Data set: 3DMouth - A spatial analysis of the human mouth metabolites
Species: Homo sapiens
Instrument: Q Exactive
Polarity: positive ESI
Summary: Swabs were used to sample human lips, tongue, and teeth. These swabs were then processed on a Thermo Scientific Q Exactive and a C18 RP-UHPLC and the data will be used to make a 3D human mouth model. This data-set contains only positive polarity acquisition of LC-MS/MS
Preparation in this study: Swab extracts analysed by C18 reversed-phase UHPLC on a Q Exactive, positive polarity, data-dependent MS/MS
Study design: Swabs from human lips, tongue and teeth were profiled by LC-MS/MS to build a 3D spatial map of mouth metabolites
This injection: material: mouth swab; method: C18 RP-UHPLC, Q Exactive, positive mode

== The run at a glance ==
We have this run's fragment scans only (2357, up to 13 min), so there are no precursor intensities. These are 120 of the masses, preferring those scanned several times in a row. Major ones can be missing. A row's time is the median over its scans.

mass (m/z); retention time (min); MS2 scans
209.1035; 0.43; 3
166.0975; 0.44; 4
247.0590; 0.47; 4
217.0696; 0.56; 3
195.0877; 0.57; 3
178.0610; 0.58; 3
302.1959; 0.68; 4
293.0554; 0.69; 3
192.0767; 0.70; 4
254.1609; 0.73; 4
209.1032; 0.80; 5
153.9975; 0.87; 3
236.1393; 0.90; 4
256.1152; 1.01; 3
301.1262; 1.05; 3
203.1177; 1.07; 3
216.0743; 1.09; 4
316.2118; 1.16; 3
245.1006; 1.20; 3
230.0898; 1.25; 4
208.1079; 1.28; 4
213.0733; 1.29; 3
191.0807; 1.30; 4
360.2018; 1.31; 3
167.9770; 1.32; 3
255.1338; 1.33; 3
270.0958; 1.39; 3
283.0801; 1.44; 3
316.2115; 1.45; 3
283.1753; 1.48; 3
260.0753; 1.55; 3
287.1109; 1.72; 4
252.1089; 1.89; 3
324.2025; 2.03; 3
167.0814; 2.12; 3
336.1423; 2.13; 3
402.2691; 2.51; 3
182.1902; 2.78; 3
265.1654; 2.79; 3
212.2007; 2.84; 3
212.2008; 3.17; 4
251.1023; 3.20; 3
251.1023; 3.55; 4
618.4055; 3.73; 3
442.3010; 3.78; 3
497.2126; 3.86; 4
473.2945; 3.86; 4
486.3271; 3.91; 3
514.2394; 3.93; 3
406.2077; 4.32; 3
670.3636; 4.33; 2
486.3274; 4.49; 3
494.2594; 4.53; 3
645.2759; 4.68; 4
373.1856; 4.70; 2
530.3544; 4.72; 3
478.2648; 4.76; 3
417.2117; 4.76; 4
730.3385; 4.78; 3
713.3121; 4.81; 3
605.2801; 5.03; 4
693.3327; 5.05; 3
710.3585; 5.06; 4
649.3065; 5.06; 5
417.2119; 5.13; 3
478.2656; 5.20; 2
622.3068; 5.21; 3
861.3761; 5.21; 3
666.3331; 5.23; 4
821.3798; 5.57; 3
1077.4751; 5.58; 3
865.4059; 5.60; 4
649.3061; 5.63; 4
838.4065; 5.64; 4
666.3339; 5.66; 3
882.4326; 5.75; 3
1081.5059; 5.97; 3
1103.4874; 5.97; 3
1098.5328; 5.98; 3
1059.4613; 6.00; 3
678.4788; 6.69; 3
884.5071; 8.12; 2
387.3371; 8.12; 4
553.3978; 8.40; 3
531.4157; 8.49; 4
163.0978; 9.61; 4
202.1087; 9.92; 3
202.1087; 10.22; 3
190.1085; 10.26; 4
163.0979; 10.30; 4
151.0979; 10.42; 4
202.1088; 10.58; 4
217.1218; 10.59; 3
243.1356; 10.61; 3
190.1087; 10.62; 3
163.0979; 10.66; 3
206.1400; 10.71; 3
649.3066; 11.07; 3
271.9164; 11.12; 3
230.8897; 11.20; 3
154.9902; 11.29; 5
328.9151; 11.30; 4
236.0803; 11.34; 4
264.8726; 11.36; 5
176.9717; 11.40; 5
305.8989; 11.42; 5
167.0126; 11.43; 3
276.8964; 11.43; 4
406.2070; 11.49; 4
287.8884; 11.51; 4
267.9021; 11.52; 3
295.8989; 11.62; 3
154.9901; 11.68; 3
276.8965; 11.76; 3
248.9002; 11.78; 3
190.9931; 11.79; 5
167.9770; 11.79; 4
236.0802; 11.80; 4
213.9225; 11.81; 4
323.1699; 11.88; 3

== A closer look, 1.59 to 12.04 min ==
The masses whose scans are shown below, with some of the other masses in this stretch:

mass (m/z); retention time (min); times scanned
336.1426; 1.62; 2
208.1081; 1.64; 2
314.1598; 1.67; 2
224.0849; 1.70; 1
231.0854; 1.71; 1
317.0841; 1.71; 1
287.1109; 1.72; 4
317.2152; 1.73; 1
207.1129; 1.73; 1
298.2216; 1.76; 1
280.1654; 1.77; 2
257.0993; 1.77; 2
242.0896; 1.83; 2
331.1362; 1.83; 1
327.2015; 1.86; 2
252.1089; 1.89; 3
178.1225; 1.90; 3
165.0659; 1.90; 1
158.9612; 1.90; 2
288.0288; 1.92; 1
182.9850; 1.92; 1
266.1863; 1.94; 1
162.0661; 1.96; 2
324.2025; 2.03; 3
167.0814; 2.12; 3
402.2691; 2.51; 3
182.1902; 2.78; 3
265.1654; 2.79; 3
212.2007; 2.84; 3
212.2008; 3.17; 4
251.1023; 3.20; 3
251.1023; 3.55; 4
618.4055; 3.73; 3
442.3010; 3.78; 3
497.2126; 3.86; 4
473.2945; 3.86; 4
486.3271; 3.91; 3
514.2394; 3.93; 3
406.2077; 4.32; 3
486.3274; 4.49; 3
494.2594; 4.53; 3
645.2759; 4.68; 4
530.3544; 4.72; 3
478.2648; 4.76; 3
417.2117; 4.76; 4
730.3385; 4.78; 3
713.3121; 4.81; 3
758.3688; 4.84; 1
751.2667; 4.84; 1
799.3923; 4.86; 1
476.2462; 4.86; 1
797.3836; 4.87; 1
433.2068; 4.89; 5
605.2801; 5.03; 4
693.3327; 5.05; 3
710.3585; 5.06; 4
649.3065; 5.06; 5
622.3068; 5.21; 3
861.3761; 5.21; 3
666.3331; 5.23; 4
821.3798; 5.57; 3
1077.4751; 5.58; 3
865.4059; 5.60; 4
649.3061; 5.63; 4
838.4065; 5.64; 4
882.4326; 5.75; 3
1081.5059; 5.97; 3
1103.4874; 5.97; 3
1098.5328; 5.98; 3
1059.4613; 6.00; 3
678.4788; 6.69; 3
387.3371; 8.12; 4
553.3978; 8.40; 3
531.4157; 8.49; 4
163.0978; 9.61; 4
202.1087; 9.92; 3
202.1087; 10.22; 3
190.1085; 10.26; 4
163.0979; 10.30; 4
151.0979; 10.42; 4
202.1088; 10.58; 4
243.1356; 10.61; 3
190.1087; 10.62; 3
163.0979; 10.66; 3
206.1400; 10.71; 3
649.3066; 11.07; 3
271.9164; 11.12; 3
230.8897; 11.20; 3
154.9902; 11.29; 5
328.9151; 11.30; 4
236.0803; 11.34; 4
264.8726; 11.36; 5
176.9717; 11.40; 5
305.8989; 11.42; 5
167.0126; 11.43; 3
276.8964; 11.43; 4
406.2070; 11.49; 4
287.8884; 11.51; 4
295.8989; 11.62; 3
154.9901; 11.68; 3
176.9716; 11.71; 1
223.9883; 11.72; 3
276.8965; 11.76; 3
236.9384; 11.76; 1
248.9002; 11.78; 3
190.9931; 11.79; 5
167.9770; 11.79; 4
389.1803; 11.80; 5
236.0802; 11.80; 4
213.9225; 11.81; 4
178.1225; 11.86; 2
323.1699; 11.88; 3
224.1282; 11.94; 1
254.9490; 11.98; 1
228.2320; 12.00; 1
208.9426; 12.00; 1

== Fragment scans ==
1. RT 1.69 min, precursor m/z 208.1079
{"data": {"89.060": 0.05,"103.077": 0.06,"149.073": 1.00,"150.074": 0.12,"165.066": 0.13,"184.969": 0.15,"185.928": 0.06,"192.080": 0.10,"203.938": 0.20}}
Ion formula C10H14N3O2+; adduct and structure open. This scan alone may not settle the call. Much of the strong signal is not assigned to this ion.

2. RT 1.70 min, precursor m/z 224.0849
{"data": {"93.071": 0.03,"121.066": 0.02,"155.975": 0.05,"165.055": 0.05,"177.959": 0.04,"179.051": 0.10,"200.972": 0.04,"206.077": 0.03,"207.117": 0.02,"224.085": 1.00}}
By mass alone: 121.066 C8H9O+, 93.071 C7H9+. Formula: undetermined. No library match.

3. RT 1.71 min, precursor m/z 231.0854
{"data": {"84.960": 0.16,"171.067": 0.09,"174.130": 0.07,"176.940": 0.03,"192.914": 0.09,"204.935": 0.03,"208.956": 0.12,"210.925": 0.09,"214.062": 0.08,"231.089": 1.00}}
Formula: undetermined. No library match.

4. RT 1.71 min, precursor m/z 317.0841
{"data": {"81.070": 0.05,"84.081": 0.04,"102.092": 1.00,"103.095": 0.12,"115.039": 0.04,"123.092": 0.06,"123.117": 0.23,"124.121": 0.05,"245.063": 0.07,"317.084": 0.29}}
By mass alone: 123.092 C7H11N2+, 81.070 C6H9+. Formula: undetermined. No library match.

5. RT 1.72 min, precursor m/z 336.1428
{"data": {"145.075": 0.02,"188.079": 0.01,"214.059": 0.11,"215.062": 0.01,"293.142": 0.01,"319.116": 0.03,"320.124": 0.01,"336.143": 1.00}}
Likely formula C16H19N5O2 ([M+Na]+, ion C16H19N5NaO2+).
Fragment ions:
- 336.143: C16H19N5NaO2+ (precursor)
- 319.116: C16H16N4NaO2+ loss of NH3
- 214.059: C9H9N3NaO2+
- 188.079: C8H11N3NaO+
- 145.075: C9H9N2+

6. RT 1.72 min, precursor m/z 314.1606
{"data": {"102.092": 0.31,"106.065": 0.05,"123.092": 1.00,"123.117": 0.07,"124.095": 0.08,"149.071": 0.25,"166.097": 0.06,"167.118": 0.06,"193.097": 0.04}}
Appears at about the same time as scan 5, and together they fit one molecule, C16H19N5O2, as [M+Na]+ there and [M+H]+ here. From this scan alone: Formula candidates: C16H20N5O2+, score 0.76. The first would be C16H19N5O2 as [M+H]+. Assuming C16H20N5O2+: fragments: 193.097 C10H13N2O2+, 167.118 C9H15N2O+, 166.097 C8H12N3O+, 149.071 C8H9N2O+, 123.117 C9H15+, 123.092 C7H11N2+, 106.065 C7H8N+, 102.092 C5H12NO+. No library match.

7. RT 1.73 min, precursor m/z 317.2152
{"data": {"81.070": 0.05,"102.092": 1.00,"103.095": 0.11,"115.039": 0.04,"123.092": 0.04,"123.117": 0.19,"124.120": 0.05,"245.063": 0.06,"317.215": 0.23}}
Likely formula C16H29NO5 ([M+H]+, ion C16H30NO5+). What was isolated is the M+1 isotope of that ion.

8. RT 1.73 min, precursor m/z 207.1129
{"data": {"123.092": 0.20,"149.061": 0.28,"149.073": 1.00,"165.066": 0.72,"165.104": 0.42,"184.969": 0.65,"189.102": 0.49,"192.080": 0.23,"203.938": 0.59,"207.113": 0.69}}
Likely formula C11H14N2O2 ([M+H]+, ion C11H15N2O2+). Much of the strong signal is not assigned to this ion.

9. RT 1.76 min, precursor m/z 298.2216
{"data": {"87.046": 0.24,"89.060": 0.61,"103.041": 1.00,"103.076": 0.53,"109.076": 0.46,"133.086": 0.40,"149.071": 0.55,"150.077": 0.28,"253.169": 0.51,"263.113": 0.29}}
Best ion formula, uncertain: C13H32NO6+. This scan alone may not settle the call.
Fragment ions:
- 150.077: C5H12NO4+
- 103.076: C5H11O2+
- 103.041: C4H7O3+
- 89.060: C4H9O2+
- 87.046: C4H7O2+

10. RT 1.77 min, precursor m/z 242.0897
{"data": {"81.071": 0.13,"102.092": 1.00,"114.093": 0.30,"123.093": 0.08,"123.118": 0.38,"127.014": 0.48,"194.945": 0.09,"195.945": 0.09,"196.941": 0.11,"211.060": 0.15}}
By mass alone: 123.093 C7H11N2+, 81.071 C6H9+. Formula: undetermined. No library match.

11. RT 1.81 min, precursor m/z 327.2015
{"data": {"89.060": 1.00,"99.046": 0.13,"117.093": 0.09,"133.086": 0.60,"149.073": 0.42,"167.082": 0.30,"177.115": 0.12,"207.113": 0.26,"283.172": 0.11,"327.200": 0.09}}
Likely heptaethylene glycol, OCCOCCOCCOCCOCCOCCOCCO (C14H30O8, [M+H]+). Likely class: Organooxygen compounds. This scan alone may not settle the call.
Fragment ions:
- 327.200: C14H31O8+ (precursor)
- 99.046: C5H7O2+
- 89.060: C4H9O2+ (*CCOCCO)
Ranked candidates for C14H30O8 [M+H]+:
- heptaethylene glycol, OCCOCCOCCOCCOCCOCCOCCO (78%)
- none of these (22%)

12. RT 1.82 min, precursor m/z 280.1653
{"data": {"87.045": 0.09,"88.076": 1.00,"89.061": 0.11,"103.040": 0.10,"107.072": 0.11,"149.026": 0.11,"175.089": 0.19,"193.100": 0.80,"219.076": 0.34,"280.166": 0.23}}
Best ion formula, uncertain: C14H22N3O3+.
Fragment ions:
- 280.166: C14H22N3O3+ (precursor)
- 107.072: C4H11O3+
- 103.040: C4H7O3+
- 88.076: C4H10NO+
- 87.045: C4H7O2+

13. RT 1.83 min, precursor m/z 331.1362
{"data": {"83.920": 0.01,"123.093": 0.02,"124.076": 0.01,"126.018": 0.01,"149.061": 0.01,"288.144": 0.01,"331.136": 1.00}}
Ion formula C13H24NaO8+; adduct and structure open. Another ion of the same compound would help confirm this.

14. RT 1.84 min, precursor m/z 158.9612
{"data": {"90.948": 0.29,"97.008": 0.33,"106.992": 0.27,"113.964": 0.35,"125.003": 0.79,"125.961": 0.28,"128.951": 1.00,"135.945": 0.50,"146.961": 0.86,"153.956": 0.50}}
Reads as inorganic or metal-containing ion.

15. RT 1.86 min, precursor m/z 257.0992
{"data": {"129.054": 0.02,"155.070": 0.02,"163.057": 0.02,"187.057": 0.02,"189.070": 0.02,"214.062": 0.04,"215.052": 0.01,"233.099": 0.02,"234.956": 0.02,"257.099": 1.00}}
Ion formula C10H18NaO6+; adduct and structure open. Another ion of the same compound would help confirm this.

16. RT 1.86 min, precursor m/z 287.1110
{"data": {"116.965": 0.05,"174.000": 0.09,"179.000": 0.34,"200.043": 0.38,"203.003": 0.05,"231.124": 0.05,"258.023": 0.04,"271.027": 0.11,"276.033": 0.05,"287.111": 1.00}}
Best ion formula, uncertain: C12H16N4NaO3+. Another ion of the same compound would help confirm this.

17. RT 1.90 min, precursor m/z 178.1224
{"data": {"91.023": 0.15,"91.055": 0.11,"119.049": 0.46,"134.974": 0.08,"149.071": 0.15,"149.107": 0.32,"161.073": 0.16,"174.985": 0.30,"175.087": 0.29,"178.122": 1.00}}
Likely formula C11H15NO ([M+H]+, ion C11H16NO+).

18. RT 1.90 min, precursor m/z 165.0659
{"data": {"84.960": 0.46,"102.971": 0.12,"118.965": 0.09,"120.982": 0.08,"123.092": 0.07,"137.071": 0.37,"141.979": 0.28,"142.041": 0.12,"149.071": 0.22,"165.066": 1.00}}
Best ion formula, uncertain: C8H9N2O2+.

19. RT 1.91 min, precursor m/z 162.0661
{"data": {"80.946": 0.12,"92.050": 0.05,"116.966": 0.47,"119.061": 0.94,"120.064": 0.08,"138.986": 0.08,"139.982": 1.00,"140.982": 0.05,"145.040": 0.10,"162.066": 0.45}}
Likely formula C8H7N3O ([M+H]+, ion C8H8N3O+). Much of the strong signal is not assigned to this ion.

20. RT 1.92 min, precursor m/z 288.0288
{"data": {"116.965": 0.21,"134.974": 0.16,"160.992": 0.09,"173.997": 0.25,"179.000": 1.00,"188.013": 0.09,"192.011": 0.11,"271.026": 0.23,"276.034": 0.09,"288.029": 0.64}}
Reads as iron adduct ion (FeC10H16O6+).

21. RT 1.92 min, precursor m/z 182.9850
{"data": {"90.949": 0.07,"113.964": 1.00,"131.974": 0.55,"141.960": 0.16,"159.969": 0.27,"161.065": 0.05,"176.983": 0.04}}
Reads as inorganic or metal-containing ion.

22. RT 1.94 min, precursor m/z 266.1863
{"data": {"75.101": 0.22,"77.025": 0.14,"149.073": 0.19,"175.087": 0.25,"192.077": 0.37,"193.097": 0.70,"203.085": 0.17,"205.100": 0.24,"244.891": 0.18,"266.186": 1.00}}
Ion formula C14H24N3O2+; adduct and structure open. This scan alone may not settle the call. Much of the strong signal is not assigned to this ion.

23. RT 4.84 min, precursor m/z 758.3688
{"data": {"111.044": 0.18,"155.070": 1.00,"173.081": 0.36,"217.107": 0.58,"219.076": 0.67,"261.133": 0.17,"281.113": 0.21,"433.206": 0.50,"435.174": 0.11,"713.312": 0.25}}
Losses from the precursor: C2H7N to 713.312. Formula: undetermined. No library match.

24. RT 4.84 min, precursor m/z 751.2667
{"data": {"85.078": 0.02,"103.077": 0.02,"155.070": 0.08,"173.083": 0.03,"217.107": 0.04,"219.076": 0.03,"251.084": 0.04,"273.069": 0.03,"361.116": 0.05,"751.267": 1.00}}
By mass alone: 103.077 C5H11O2+, 85.078 C4H9N2+. Formula: undetermined. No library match.

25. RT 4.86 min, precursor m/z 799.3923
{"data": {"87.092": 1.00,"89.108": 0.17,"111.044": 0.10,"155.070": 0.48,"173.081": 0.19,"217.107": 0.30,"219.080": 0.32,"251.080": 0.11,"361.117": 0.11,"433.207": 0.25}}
By mass alone: 89.108 C4H13N2+, 87.092 C4H11N2+. Formula: undetermined. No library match.

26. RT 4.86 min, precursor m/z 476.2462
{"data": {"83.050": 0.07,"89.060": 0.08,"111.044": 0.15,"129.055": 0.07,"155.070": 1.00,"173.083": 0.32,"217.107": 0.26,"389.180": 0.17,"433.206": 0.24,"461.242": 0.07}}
By mass alone: 89.060 C4H9O2+. Formula candidates: C22H38NO10+, score 0.12. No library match.

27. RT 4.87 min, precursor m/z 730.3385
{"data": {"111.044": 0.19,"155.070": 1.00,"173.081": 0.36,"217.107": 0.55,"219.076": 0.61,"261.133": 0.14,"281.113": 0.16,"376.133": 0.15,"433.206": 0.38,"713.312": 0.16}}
Losses from the precursor: NH3 to 713.312. Formula: undetermined. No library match.

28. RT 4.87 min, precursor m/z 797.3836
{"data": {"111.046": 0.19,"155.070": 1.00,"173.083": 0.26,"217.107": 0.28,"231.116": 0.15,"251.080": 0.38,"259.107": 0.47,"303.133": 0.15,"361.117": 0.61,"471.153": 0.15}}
By mass alone: 111.046 C6H7O2+. Formula: undetermined. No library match.

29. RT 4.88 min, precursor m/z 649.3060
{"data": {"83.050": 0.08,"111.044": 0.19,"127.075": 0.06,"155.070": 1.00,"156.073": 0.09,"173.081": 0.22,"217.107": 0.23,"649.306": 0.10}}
Best ion formula, uncertain: C30H49O15+.
Fragment ions:
- 649.306: C30H49O15+ (precursor)
- 217.107: C10H17O5+
- 173.081: C8H13O4+
- 127.075: C7H11O2+
- 111.044: C6H7O2+
- 83.050: C5H7O+
Ranked candidates for C30H48O15 [M+H]+:
- O=C1CCCCC(=O)OCCOCCOC(=O)CCCCC(=O)OCCOCCOC(=O)CCCCC(=O)OCCOCCO1 (in silico) (22%)
- none of these (78%)

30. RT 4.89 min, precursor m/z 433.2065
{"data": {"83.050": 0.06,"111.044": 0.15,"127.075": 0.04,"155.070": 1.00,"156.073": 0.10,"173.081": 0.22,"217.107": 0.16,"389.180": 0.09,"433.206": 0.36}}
Tentatively 1,4,7,14,17,20-hexaoxacyclohexacosane-8,13,21,26-tetrone, O=C1CCCCC(=O)OCCOCCOC(=O)CCCCC(=O)OCCOCCO1 (C20H32O10, [M+H]+). Likely class: Carboxylic acids and derivatives.
Fragment ions:
- 433.206: C20H33O10+ (precursor)
- 389.180: C18H29O9+ loss of C2H4O
- 217.107: C10H17O5+
- 173.081: C8H13O4+
- 127.075: C7H11O2+
- 111.044: C6H7O2+
- 83.050: C5H7O+
Ranked candidates for C20H32O10 [M+H]+:
- 1,4,7,14,17,20-hexaoxacyclohexacosane-8,13,21,26-tetrone, O=C1CCCCC(=O)OCCOCCOC(=O)CCCCC(=O)OCCOCCO1 (67%)
- none of these (33%)

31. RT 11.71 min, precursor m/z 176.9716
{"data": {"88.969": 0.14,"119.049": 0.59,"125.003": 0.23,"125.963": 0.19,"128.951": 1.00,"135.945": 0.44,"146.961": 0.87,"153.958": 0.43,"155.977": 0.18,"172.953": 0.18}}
Reads as inorganic or metal-containing ion.

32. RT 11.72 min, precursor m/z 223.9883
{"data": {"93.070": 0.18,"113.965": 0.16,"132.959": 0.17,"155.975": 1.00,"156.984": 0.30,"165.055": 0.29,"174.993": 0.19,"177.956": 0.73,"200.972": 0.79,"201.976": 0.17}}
Reads as inorganic or metal-containing ion.

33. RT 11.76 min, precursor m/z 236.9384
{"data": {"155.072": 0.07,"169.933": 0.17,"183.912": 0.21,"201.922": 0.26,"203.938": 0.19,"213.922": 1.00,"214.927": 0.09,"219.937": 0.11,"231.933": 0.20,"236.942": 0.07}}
Reads as inorganic or metal-containing ion.

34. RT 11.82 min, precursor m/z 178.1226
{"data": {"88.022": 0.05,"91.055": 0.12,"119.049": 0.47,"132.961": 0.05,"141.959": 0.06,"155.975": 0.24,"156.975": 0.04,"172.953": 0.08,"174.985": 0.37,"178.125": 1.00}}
Losses from the precursor: C3H9N to 119.049. By mass alone: 91.055 C7H7+. Possible markers: 91.055 (benzyl or tropylium). Formula: undetermined. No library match.

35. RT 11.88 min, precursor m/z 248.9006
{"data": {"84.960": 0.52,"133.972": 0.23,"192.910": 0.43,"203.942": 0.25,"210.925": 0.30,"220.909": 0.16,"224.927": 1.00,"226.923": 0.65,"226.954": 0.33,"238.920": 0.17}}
Reads as inorganic or metal-containing ion.

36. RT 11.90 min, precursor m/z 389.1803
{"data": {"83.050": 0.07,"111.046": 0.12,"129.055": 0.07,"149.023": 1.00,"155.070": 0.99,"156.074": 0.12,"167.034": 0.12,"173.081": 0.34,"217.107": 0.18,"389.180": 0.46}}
Tentatively 1,4,7,14,17-pentaoxacyclotricosane-8,13,18,23-tetrone, O=C1CCCCC(=O)OCCOC(=O)CCCCC(=O)OCCOCCO1 (C18H28O9, [M+H]+).
Fragment ions:
- 389.180: C18H29O9+ (precursor)
- 217.107: C10H17O5+
- 173.081: C8H13O4+
- 167.034: C8H7O4+
- 149.023: C8H5O3+
- 129.055: C6H9O3+
- 111.046: C6H7O2+
- 83.050: C5H7O+
Ranked candidates for C18H28O9 [M+H]+:
- 1,4,7,14,17-pentaoxacyclotricosane-8,13,18,23-tetrone, O=C1CCCCC(=O)OCCOC(=O)CCCCC(=O)OCCOCCO1 (65%)
- none of these (35%)

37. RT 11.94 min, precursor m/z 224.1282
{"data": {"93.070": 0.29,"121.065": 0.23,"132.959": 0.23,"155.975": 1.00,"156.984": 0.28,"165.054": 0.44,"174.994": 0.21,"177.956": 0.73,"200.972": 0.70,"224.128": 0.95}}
Best ion formula, uncertain: C12H18NO3+. This spectrum alone may not be enough to confirm it. Much of the strong signal is not assigned to this ion.

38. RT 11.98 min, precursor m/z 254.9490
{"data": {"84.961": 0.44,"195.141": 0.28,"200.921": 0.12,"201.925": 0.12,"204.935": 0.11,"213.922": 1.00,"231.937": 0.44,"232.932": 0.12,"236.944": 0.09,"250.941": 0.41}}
Reads as inorganic or metal-containing ion.

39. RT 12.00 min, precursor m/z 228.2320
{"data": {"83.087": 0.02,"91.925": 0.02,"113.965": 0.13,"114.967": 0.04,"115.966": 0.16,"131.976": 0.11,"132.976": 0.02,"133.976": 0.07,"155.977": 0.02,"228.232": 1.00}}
Reads as inorganic or metal-containing ion. This scan alone may not settle the call.

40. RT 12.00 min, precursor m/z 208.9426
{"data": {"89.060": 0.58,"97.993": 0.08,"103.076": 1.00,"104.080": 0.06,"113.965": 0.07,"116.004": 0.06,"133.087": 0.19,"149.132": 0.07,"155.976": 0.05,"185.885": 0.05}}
Reads as inorganic or metal-containing ion. This scan alone may not settle the call.

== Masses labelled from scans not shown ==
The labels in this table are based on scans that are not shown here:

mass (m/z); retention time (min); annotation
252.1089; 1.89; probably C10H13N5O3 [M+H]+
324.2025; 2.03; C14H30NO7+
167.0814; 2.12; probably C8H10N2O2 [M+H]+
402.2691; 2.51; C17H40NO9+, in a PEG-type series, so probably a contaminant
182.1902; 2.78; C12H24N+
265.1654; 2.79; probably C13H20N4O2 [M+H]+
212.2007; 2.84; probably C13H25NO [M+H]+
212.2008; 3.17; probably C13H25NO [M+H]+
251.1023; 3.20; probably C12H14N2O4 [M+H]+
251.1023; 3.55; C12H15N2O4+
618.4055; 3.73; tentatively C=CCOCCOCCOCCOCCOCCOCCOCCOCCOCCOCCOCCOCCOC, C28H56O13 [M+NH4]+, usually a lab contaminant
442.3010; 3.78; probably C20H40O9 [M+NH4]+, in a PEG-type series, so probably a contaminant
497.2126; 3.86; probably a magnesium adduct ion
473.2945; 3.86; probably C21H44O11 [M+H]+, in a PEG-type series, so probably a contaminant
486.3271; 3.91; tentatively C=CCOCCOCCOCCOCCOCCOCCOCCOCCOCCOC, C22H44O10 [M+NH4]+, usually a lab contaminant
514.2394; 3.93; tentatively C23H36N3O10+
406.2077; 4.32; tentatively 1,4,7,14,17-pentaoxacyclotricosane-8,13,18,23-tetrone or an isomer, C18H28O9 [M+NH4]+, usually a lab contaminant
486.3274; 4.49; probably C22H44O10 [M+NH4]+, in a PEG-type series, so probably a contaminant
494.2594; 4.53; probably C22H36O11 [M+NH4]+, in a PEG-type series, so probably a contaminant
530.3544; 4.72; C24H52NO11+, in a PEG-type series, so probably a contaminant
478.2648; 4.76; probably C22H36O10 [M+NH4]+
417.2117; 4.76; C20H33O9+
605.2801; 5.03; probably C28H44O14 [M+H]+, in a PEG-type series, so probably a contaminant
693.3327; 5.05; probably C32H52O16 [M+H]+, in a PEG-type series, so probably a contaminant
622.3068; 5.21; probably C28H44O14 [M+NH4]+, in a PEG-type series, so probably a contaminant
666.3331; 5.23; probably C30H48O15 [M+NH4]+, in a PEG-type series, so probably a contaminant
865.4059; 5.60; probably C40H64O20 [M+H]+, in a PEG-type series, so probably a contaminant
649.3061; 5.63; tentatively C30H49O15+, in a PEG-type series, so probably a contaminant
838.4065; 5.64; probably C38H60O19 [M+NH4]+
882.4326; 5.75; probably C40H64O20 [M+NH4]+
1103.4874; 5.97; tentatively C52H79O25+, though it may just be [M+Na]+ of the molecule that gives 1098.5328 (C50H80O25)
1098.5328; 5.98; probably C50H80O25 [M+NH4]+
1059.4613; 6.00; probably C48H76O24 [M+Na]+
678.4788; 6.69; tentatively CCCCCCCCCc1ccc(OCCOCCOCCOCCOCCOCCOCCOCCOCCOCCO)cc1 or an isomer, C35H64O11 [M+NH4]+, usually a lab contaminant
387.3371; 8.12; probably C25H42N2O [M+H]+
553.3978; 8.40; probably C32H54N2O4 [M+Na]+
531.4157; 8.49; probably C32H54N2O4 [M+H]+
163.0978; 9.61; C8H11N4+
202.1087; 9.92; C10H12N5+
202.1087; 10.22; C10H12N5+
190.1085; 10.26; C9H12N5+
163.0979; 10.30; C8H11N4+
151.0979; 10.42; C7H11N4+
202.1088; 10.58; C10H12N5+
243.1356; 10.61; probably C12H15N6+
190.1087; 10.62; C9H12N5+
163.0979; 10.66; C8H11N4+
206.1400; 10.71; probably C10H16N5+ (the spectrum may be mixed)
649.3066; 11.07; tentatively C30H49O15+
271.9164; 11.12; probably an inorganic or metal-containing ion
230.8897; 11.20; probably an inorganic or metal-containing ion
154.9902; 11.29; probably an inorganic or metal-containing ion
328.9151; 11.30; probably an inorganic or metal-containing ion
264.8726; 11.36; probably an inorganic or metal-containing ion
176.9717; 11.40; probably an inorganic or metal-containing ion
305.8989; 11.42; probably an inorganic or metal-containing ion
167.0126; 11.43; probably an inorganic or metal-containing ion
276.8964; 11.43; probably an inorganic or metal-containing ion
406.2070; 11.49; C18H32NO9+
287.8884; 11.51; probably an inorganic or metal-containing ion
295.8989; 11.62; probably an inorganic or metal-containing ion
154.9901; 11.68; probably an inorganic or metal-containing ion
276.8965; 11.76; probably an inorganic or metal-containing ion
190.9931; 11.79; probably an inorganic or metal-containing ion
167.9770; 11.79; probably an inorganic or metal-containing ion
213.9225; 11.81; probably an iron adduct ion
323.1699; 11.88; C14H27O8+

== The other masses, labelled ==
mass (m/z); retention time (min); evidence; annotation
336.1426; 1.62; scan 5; probably C16H19N5O2 [M+Na]+
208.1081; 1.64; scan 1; probably C10H14N3O2+ (the spectrum may be mixed)
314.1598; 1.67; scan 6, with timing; probably [M+H]+ of the molecule that gives 336.1426 (C16H19N5O2)
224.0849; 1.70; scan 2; unknown
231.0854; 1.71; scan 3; unknown
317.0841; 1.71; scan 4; unknown
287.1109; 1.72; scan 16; tentatively C12H16N4NaO3+
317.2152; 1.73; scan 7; perhaps an isotope peak of C16H30NO5+
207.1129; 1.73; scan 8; probably C11H14N2O2 [M+H]+ (the spectrum may be mixed)
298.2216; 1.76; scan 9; tentatively C13H32NO6+, in a PEG-type series, so probably a contaminant
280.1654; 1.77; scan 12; tentatively C14H22N3O3+
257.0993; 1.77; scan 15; probably C10H18NaO6+
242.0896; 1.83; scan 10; unknown
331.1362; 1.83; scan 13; probably C13H24NaO8+
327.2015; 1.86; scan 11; likely heptaethylene glycol, C14H30O8 [M+H]+, usually a lab contaminant
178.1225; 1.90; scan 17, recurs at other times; probably C11H15NO [M+H]+ (perhaps background, or a peak's tail)
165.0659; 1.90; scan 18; tentatively C8H9N2O2+
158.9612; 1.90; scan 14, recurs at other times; probably an inorganic or metal-containing ion (perhaps background, or a peak's tail)
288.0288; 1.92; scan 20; probably an iron adduct ion
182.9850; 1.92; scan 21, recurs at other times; probably an inorganic or metal-containing ion (perhaps background, or a peak's tail)
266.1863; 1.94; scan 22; probably C14H24N3O2+ (the spectrum may be mixed)
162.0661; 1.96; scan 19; probably C8H7N3O [M+H]+ (the spectrum may be mixed)
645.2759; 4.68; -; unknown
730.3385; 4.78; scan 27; unknown
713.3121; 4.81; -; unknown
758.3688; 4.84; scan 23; unknown
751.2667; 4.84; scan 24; unknown
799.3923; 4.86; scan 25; unknown
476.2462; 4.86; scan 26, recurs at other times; unknown (perhaps background, or a peak's tail)
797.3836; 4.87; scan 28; unknown
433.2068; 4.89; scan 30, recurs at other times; tentatively 1,4,7,14,17,20-hexaoxacyclohexacosane-8,13,21,26-tetrone, C20H32O10 [M+H]+, usually a lab contaminant (perhaps background, or a peak's tail)
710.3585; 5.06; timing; probably [M+NH4]+ of the molecule that gives 693.3327 (C32H52O16), in a PEG-type series, so probably a contaminant
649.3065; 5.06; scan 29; tentatively C30H49O15+, in a PEG-type series, so probably a contaminant
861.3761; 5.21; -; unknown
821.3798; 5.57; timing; probably [M+H]+ of the molecule that gives 838.4065 (C38H60O19)
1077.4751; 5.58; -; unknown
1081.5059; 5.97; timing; probably [M+H]+ of the molecule that gives 1098.5328 (C50H80O25)
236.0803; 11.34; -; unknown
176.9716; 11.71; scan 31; probably an inorganic or metal-containing ion
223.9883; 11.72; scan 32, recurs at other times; probably an inorganic or metal-containing ion (perhaps background, or a peak's tail)
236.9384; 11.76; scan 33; probably an inorganic or metal-containing ion
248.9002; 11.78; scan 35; probably an inorganic or metal-containing ion
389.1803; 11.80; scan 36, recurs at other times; tentatively 1,4,7,14,17-pentaoxacyclotricosane-8,13,18,23-tetrone, C18H28O9 [M+H]+, usually a lab contaminant (perhaps background, or a peak's tail)
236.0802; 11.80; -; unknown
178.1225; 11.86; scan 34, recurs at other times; unknown (perhaps background, or a peak's tail)
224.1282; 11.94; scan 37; tentatively C12H18NO3+ (the spectrum may be mixed)
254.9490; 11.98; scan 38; probably an inorganic or metal-containing ion
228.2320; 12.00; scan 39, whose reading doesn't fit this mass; unknown
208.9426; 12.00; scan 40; probably an inorganic or metal-containing ion

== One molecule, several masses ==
- At 1.62 min, 2 masses probably come from one molecule, C16H19N5O2: 336.1426 [M+Na]+ and 314.1598 [M+H]+.
- At 5.05 min, 2 masses probably come from one molecule, C32H52O16, in a PEG-type series, so probably a contaminant: 693.3327 [M+H]+ and 710.3585 [M+NH4]+.
- At 5.64 min, 2 masses probably come from one molecule, C38H60O19: 838.4065 [M+NH4]+ and 821.3798 [M+H]+.
- At 5.98 min, 2 masses probably come from one molecule, C50H80O25: 1098.5328 [M+NH4]+ and 1081.5059 [M+H]+.